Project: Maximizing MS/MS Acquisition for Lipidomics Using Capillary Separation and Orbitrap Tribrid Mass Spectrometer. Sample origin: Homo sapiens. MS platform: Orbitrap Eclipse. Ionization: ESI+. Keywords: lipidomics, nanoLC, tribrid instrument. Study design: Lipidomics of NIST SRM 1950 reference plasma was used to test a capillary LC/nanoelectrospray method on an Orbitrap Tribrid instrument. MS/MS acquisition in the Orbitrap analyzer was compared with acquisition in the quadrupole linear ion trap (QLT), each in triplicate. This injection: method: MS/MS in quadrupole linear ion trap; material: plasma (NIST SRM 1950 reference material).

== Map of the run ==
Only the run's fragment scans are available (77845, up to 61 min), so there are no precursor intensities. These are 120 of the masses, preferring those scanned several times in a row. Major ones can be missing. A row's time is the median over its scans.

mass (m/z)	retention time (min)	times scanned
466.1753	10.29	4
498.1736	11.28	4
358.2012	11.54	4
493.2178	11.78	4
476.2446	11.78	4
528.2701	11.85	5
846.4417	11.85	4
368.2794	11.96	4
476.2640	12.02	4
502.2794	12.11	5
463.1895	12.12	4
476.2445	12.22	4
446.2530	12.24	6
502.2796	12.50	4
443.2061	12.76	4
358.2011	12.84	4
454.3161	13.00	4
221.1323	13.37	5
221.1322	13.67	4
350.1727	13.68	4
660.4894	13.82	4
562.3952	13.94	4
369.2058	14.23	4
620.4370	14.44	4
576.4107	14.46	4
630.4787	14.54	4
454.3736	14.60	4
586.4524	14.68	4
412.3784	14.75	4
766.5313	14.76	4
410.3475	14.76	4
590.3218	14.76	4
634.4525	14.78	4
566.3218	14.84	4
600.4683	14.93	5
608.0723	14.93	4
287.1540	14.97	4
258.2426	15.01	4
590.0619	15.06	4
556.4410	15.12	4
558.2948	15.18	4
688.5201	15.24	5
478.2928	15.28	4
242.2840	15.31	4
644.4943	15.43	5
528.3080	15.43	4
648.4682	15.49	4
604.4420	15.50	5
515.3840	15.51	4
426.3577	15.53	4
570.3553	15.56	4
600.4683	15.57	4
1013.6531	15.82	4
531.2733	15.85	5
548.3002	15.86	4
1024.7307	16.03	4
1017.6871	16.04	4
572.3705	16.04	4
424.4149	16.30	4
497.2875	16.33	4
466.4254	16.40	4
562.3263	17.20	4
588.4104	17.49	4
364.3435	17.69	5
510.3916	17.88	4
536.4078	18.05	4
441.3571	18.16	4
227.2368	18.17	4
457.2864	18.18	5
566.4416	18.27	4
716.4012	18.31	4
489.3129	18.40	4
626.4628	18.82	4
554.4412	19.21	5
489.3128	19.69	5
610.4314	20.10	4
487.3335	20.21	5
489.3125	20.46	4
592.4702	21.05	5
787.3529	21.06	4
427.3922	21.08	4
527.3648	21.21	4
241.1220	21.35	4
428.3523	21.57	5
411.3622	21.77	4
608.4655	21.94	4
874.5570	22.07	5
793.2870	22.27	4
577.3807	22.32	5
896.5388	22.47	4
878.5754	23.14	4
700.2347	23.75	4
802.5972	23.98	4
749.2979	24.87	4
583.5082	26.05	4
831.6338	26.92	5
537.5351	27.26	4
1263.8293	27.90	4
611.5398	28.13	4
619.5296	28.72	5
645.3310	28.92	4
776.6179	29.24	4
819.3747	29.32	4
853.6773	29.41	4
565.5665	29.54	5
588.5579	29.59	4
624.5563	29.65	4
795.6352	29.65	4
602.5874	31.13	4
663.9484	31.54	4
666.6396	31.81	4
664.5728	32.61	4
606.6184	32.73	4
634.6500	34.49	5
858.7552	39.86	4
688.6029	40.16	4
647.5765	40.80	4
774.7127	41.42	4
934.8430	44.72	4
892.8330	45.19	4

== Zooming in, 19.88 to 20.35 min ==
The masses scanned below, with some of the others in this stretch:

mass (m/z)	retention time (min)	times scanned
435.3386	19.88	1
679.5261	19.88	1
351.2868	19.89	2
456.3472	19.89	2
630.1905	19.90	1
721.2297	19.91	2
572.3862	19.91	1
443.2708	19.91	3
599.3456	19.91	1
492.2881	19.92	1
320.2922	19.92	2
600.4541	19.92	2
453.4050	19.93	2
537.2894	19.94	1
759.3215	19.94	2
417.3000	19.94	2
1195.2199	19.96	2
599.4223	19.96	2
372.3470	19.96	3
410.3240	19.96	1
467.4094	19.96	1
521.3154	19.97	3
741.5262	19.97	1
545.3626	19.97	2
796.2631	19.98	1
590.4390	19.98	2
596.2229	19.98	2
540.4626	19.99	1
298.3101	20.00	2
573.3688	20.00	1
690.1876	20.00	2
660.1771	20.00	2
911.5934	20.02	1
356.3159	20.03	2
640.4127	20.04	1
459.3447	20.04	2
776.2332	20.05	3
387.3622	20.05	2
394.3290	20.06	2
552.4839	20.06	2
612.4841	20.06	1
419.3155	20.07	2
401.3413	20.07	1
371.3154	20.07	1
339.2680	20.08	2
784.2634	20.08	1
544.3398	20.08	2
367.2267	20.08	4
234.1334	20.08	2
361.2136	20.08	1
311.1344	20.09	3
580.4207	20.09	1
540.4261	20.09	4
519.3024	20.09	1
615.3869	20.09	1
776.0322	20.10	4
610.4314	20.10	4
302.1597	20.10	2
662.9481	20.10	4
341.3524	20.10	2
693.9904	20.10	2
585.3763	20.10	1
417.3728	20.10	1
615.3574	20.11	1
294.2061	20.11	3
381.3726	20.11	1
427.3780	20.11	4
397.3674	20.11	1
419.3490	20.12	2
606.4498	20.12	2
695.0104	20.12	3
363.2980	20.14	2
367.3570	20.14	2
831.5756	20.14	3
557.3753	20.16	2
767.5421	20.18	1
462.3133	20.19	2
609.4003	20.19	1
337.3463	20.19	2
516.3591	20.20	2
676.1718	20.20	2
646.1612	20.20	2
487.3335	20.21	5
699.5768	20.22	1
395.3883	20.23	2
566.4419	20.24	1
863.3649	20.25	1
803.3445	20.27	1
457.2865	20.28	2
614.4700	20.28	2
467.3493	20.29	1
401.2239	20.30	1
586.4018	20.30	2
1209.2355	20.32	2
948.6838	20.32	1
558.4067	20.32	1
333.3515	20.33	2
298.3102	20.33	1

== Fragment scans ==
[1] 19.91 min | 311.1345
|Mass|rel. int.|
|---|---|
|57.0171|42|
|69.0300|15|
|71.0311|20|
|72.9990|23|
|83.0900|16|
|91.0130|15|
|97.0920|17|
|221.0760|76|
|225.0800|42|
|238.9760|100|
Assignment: Likely siloxane background ion. A better scan would help confirm this.

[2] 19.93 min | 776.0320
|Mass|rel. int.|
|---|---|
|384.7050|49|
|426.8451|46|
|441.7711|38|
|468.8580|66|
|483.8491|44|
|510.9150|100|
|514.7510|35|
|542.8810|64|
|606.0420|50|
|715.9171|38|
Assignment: Likely siloxane background ion. A better scan would help confirm this.

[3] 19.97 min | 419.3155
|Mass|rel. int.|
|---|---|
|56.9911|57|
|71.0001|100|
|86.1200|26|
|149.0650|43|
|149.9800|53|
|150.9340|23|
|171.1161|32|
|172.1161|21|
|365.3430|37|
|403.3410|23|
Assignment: Ion formula probably C26H43O4+. Much of the strong signal is not assigned to this ion.

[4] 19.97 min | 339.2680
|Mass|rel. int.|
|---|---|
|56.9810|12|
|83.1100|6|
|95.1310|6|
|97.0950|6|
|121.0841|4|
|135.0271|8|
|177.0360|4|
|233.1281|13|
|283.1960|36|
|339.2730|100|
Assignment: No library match. Formula: undetermined.

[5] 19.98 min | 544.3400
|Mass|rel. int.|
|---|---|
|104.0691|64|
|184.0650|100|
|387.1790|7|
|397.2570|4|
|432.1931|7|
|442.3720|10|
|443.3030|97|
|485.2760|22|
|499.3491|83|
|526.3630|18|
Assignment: Ion formula probably C28H51NO7P+.
Annotated peaks: 443.3030: C27H41NO4+•

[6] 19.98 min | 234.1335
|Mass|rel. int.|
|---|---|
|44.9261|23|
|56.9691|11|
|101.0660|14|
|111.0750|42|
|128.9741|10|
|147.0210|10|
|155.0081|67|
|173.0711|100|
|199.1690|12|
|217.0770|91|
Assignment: Ion formula probably C10H20NO5+. Much of the strong signal is not assigned to this ion.

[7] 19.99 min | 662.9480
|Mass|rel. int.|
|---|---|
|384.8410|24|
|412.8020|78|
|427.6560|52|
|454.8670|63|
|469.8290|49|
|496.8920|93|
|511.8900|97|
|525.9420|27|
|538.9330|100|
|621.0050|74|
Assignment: Likely inorganic or metal-containing ion.

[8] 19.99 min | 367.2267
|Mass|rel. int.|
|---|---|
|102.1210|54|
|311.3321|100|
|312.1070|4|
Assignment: Ion formula C24H31O3+; adduct and structure open. A better scan would help confirm this. Much of the strong signal is not assigned to this ion.

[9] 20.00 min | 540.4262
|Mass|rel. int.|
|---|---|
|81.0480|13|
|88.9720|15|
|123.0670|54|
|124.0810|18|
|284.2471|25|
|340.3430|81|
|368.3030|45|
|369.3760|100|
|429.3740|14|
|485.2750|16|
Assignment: Ion formula C31H58NO6+; adduct and structure open. A better scan would help confirm this.

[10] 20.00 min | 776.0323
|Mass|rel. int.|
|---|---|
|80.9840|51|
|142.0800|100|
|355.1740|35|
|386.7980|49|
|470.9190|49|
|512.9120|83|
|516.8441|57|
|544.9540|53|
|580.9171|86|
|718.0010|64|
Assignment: Likely siloxane background ion. A better scan would help confirm this.

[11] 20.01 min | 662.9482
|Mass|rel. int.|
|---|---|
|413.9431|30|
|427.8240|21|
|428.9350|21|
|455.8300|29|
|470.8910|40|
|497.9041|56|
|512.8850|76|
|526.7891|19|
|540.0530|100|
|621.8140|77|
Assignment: Likely inorganic or metal-containing ion.

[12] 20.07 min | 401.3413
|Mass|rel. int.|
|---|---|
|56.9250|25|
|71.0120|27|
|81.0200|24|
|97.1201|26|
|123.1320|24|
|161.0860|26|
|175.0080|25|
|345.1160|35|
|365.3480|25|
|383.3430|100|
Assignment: Ion formula probably C27H45O2+. Much of the strong signal is not assigned to this ion.

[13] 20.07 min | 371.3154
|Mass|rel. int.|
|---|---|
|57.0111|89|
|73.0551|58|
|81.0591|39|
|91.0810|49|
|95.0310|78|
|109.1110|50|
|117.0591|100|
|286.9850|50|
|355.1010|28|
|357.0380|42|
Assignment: Ion formula probably C22H43O4+. Much of the strong signal is not assigned to this ion.

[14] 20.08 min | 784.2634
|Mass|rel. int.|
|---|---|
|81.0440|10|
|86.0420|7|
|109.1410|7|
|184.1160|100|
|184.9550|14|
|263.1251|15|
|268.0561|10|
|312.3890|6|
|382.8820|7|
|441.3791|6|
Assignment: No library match. Formula: undetermined.

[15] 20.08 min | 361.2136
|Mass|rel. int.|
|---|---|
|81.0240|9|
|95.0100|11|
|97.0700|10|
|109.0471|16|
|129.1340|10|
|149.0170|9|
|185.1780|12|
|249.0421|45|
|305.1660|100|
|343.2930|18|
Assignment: Ion formula probably C23H30NaO2+. Another ion of the same compound would help confirm this.

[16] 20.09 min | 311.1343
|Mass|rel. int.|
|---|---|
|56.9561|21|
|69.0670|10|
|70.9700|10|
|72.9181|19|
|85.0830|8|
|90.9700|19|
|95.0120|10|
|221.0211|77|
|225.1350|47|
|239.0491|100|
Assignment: Likely siloxane background ion. A better scan would help confirm this.

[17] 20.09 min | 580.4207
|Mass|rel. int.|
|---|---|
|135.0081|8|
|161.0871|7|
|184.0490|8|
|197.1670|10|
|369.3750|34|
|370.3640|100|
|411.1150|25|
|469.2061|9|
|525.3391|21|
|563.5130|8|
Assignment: Ion formula probably C33H58NO7+. A better scan would help confirm this.

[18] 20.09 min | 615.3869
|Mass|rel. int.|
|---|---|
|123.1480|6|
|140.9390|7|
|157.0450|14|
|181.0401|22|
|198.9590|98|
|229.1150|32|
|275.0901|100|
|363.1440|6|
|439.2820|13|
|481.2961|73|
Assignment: Ion formula probably C34H56NaO8+. Another ion of the same compound would help confirm this.

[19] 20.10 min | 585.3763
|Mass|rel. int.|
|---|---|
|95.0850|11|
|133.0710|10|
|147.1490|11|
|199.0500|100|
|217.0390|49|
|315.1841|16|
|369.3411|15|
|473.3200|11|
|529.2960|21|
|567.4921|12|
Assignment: Ion formula probably C33H54NaO7+. Another ion of the same compound would help confirm this.

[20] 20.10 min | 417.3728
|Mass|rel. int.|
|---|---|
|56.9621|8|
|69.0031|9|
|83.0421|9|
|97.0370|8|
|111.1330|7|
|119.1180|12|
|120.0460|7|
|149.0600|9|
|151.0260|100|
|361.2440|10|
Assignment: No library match. Formula: undetermined.

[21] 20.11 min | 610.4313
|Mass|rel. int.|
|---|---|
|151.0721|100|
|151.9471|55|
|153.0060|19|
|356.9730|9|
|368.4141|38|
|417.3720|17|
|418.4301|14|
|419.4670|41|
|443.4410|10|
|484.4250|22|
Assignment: Ion formula probably C34H60NO8+. Much of the strong signal is not assigned to this ion.

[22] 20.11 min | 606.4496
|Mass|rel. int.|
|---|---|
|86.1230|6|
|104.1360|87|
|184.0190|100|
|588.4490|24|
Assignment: Ion formula probably C32H65NO7P+. A better scan would help confirm this. Much of the strong signal is not assigned to this ion.

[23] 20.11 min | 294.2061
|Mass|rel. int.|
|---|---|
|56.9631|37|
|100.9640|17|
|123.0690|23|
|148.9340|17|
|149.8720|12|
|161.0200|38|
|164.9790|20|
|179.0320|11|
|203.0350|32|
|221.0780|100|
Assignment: Ion formula probably C17H28NO3+. Much of the strong signal is not assigned to this ion.

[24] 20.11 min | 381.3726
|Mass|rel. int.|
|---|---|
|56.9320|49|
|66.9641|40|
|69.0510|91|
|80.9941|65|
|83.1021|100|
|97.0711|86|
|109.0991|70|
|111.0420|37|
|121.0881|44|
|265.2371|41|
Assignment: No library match. Formula: undetermined.

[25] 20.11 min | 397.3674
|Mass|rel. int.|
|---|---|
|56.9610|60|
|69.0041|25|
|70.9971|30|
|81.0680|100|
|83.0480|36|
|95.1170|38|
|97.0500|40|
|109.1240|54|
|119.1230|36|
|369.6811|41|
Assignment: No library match. Formula: undetermined.

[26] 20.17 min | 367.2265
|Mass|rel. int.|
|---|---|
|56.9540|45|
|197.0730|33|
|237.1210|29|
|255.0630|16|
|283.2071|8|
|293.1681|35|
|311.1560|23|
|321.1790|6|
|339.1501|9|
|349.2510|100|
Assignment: Ion formula C24H31O3+; adduct and structure open. A better scan would help confirm this. Much of the strong signal is not assigned to this ion.

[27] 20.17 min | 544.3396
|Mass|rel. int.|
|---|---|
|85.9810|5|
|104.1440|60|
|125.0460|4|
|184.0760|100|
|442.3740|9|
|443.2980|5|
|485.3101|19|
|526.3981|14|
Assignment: Likely formula C28H50NO7P ([M+H]+, ion C28H51NO7P+). Class: Glycerophospholipids.
Annotated peaks: 184.0760: C12H10NO+

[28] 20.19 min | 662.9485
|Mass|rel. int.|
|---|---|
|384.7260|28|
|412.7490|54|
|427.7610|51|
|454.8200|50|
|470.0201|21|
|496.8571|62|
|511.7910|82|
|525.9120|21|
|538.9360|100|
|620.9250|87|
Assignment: Likely inorganic or metal-containing ion.

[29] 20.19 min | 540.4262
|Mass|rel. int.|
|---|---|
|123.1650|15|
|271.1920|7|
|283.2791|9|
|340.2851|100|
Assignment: Ion formula C31H58NO6+; adduct and structure open. A better scan would help confirm this.

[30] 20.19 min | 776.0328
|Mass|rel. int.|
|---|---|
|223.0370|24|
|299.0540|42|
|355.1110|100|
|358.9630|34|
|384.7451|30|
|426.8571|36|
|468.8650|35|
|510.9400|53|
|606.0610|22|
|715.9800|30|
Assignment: Likely siloxane background ion. A better scan would help confirm this.

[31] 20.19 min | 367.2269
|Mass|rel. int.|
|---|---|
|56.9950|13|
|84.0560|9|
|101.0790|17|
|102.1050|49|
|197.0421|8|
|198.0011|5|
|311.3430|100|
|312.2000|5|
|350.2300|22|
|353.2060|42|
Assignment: Ion formula C24H31O3+; adduct and structure open. A better scan would help confirm this. Much of the strong signal is not assigned to this ion.

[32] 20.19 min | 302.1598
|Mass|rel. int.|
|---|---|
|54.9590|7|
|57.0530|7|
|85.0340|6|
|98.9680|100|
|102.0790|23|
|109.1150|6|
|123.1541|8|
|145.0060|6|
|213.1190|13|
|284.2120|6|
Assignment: Ion formula probably C14H24NO6+. A better scan would help confirm this. Much of the strong signal is not assigned to this ion.

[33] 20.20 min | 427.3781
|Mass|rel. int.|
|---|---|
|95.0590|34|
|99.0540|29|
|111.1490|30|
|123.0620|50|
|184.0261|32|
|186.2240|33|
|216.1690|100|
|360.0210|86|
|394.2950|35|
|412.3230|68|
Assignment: Ion formula probably C26H51O4+. A better scan would help confirm this. Much of the strong signal is not assigned to this ion.

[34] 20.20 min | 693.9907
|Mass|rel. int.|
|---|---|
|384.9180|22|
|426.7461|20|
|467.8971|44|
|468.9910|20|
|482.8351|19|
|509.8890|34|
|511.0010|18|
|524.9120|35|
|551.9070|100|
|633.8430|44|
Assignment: Likely inorganic or metal-containing ion.

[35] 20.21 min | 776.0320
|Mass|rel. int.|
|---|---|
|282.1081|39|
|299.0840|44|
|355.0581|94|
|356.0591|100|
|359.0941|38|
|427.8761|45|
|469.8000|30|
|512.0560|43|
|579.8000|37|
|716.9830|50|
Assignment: Likely siloxane background ion. A better scan would help confirm this.

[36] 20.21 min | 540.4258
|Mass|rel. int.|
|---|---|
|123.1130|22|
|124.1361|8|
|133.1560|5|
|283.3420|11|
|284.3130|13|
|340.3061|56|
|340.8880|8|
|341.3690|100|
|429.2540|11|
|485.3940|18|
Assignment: Ion formula C31H58NO6+; adduct and structure open. A better scan would help confirm this.

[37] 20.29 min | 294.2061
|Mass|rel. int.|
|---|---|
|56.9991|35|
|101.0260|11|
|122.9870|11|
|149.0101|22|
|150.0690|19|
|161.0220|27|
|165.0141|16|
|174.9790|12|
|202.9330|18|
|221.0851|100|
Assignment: Ion formula probably C17H28NO3+. Much of the strong signal is not assigned to this ion.

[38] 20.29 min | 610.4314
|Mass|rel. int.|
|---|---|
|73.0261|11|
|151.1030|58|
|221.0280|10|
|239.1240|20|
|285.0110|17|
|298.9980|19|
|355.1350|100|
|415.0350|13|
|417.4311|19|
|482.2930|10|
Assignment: Ion formula probably C34H60NO8+. A better scan would help confirm this. Much of the strong signal is not assigned to this ion.

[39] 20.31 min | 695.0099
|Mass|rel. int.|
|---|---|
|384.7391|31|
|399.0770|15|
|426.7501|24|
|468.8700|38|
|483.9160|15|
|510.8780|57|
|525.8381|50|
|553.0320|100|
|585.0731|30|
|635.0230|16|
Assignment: Likely inorganic or metal-containing ion.

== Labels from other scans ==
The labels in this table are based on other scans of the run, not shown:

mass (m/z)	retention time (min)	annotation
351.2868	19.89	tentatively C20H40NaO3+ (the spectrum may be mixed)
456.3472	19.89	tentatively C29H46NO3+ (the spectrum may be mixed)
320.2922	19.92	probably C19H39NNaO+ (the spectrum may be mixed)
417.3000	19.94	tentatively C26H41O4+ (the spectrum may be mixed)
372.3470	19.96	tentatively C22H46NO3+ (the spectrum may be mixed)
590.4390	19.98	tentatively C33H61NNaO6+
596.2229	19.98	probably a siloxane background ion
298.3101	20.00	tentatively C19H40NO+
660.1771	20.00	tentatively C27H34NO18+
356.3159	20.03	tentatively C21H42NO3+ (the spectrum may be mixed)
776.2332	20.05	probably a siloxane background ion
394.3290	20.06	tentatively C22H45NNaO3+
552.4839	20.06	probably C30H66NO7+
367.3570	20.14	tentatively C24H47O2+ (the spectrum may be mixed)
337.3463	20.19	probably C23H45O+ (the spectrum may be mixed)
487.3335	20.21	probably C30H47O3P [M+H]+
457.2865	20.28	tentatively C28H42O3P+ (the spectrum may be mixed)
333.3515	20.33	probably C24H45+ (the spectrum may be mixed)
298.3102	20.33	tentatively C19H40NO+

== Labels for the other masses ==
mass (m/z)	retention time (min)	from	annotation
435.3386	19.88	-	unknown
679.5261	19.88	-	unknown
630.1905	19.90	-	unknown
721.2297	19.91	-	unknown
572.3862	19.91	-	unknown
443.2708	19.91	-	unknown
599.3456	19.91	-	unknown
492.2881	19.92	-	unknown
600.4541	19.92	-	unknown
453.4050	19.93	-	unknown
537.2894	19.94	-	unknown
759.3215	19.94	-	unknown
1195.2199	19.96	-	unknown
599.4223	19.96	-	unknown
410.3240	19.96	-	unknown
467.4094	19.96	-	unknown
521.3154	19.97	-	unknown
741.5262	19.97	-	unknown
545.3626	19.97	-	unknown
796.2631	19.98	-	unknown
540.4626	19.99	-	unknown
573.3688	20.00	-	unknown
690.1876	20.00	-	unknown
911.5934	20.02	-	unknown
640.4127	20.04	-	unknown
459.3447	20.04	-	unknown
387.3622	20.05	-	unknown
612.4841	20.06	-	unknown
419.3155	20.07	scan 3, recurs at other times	tentatively C26H43O4+ (the spectrum may be mixed) (perhaps background, or a peak's tail)
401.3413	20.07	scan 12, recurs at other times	tentatively C27H45O2+ (the spectrum may be mixed) (perhaps background, or a peak's tail)
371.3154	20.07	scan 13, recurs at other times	tentatively C22H43O4+ (the spectrum may be mixed) (perhaps background, or a peak's tail)
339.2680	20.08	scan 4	unknown
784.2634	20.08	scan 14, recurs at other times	unknown (perhaps background, or a peak's tail)
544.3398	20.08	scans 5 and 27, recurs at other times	probably C28H50NO7P [M+H]+ (perhaps background, or a peak's tail)
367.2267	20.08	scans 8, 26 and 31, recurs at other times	probably C24H31O3+ (the spectrum may be mixed) (perhaps background, or a peak's tail)
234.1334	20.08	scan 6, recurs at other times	tentatively C10H20NO5+ (the spectrum may be mixed) (perhaps background, or a peak's tail)
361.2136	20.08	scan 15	tentatively C23H30NaO2+
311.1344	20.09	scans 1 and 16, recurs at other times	probably a siloxane background ion (perhaps background, or a peak's tail)
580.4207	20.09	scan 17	tentatively C33H58NO7+
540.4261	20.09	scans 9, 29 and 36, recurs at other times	probably C31H58NO6+ (perhaps background, or a peak's tail)
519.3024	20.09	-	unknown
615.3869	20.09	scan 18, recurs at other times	tentatively C34H56NaO8+ (perhaps background, or a peak's tail)
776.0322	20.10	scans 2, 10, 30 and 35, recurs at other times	probably a siloxane background ion (perhaps background, or a peak's tail)
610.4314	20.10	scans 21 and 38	tentatively C34H60NO8+ (the spectrum may be mixed)
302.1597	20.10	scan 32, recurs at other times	tentatively C14H24NO6+ (the spectrum may be mixed) (perhaps background, or a peak's tail)
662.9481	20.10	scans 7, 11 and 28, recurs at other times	probably an inorganic or metal-containing ion (perhaps background, or a peak's tail)
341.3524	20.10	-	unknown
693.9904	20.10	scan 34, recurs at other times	probably an inorganic or metal-containing ion (perhaps background, or a peak's tail)
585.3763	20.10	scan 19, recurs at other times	tentatively C33H54NaO7+ (perhaps background, or a peak's tail)
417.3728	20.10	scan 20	unknown
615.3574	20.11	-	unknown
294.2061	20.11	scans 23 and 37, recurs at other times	tentatively C17H28NO3+ (the spectrum may be mixed) (perhaps background, or a peak's tail)
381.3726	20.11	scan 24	unknown
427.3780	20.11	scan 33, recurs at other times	tentatively C26H51O4+ (the spectrum may be mixed) (perhaps background, or a peak's tail)
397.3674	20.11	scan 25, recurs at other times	unknown (perhaps background, or a peak's tail)
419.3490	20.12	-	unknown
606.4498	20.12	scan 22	tentatively C32H65NO7P+ (the spectrum may be mixed)
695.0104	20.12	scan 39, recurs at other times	probably an inorganic or metal-containing ion (perhaps background, or a peak's tail)
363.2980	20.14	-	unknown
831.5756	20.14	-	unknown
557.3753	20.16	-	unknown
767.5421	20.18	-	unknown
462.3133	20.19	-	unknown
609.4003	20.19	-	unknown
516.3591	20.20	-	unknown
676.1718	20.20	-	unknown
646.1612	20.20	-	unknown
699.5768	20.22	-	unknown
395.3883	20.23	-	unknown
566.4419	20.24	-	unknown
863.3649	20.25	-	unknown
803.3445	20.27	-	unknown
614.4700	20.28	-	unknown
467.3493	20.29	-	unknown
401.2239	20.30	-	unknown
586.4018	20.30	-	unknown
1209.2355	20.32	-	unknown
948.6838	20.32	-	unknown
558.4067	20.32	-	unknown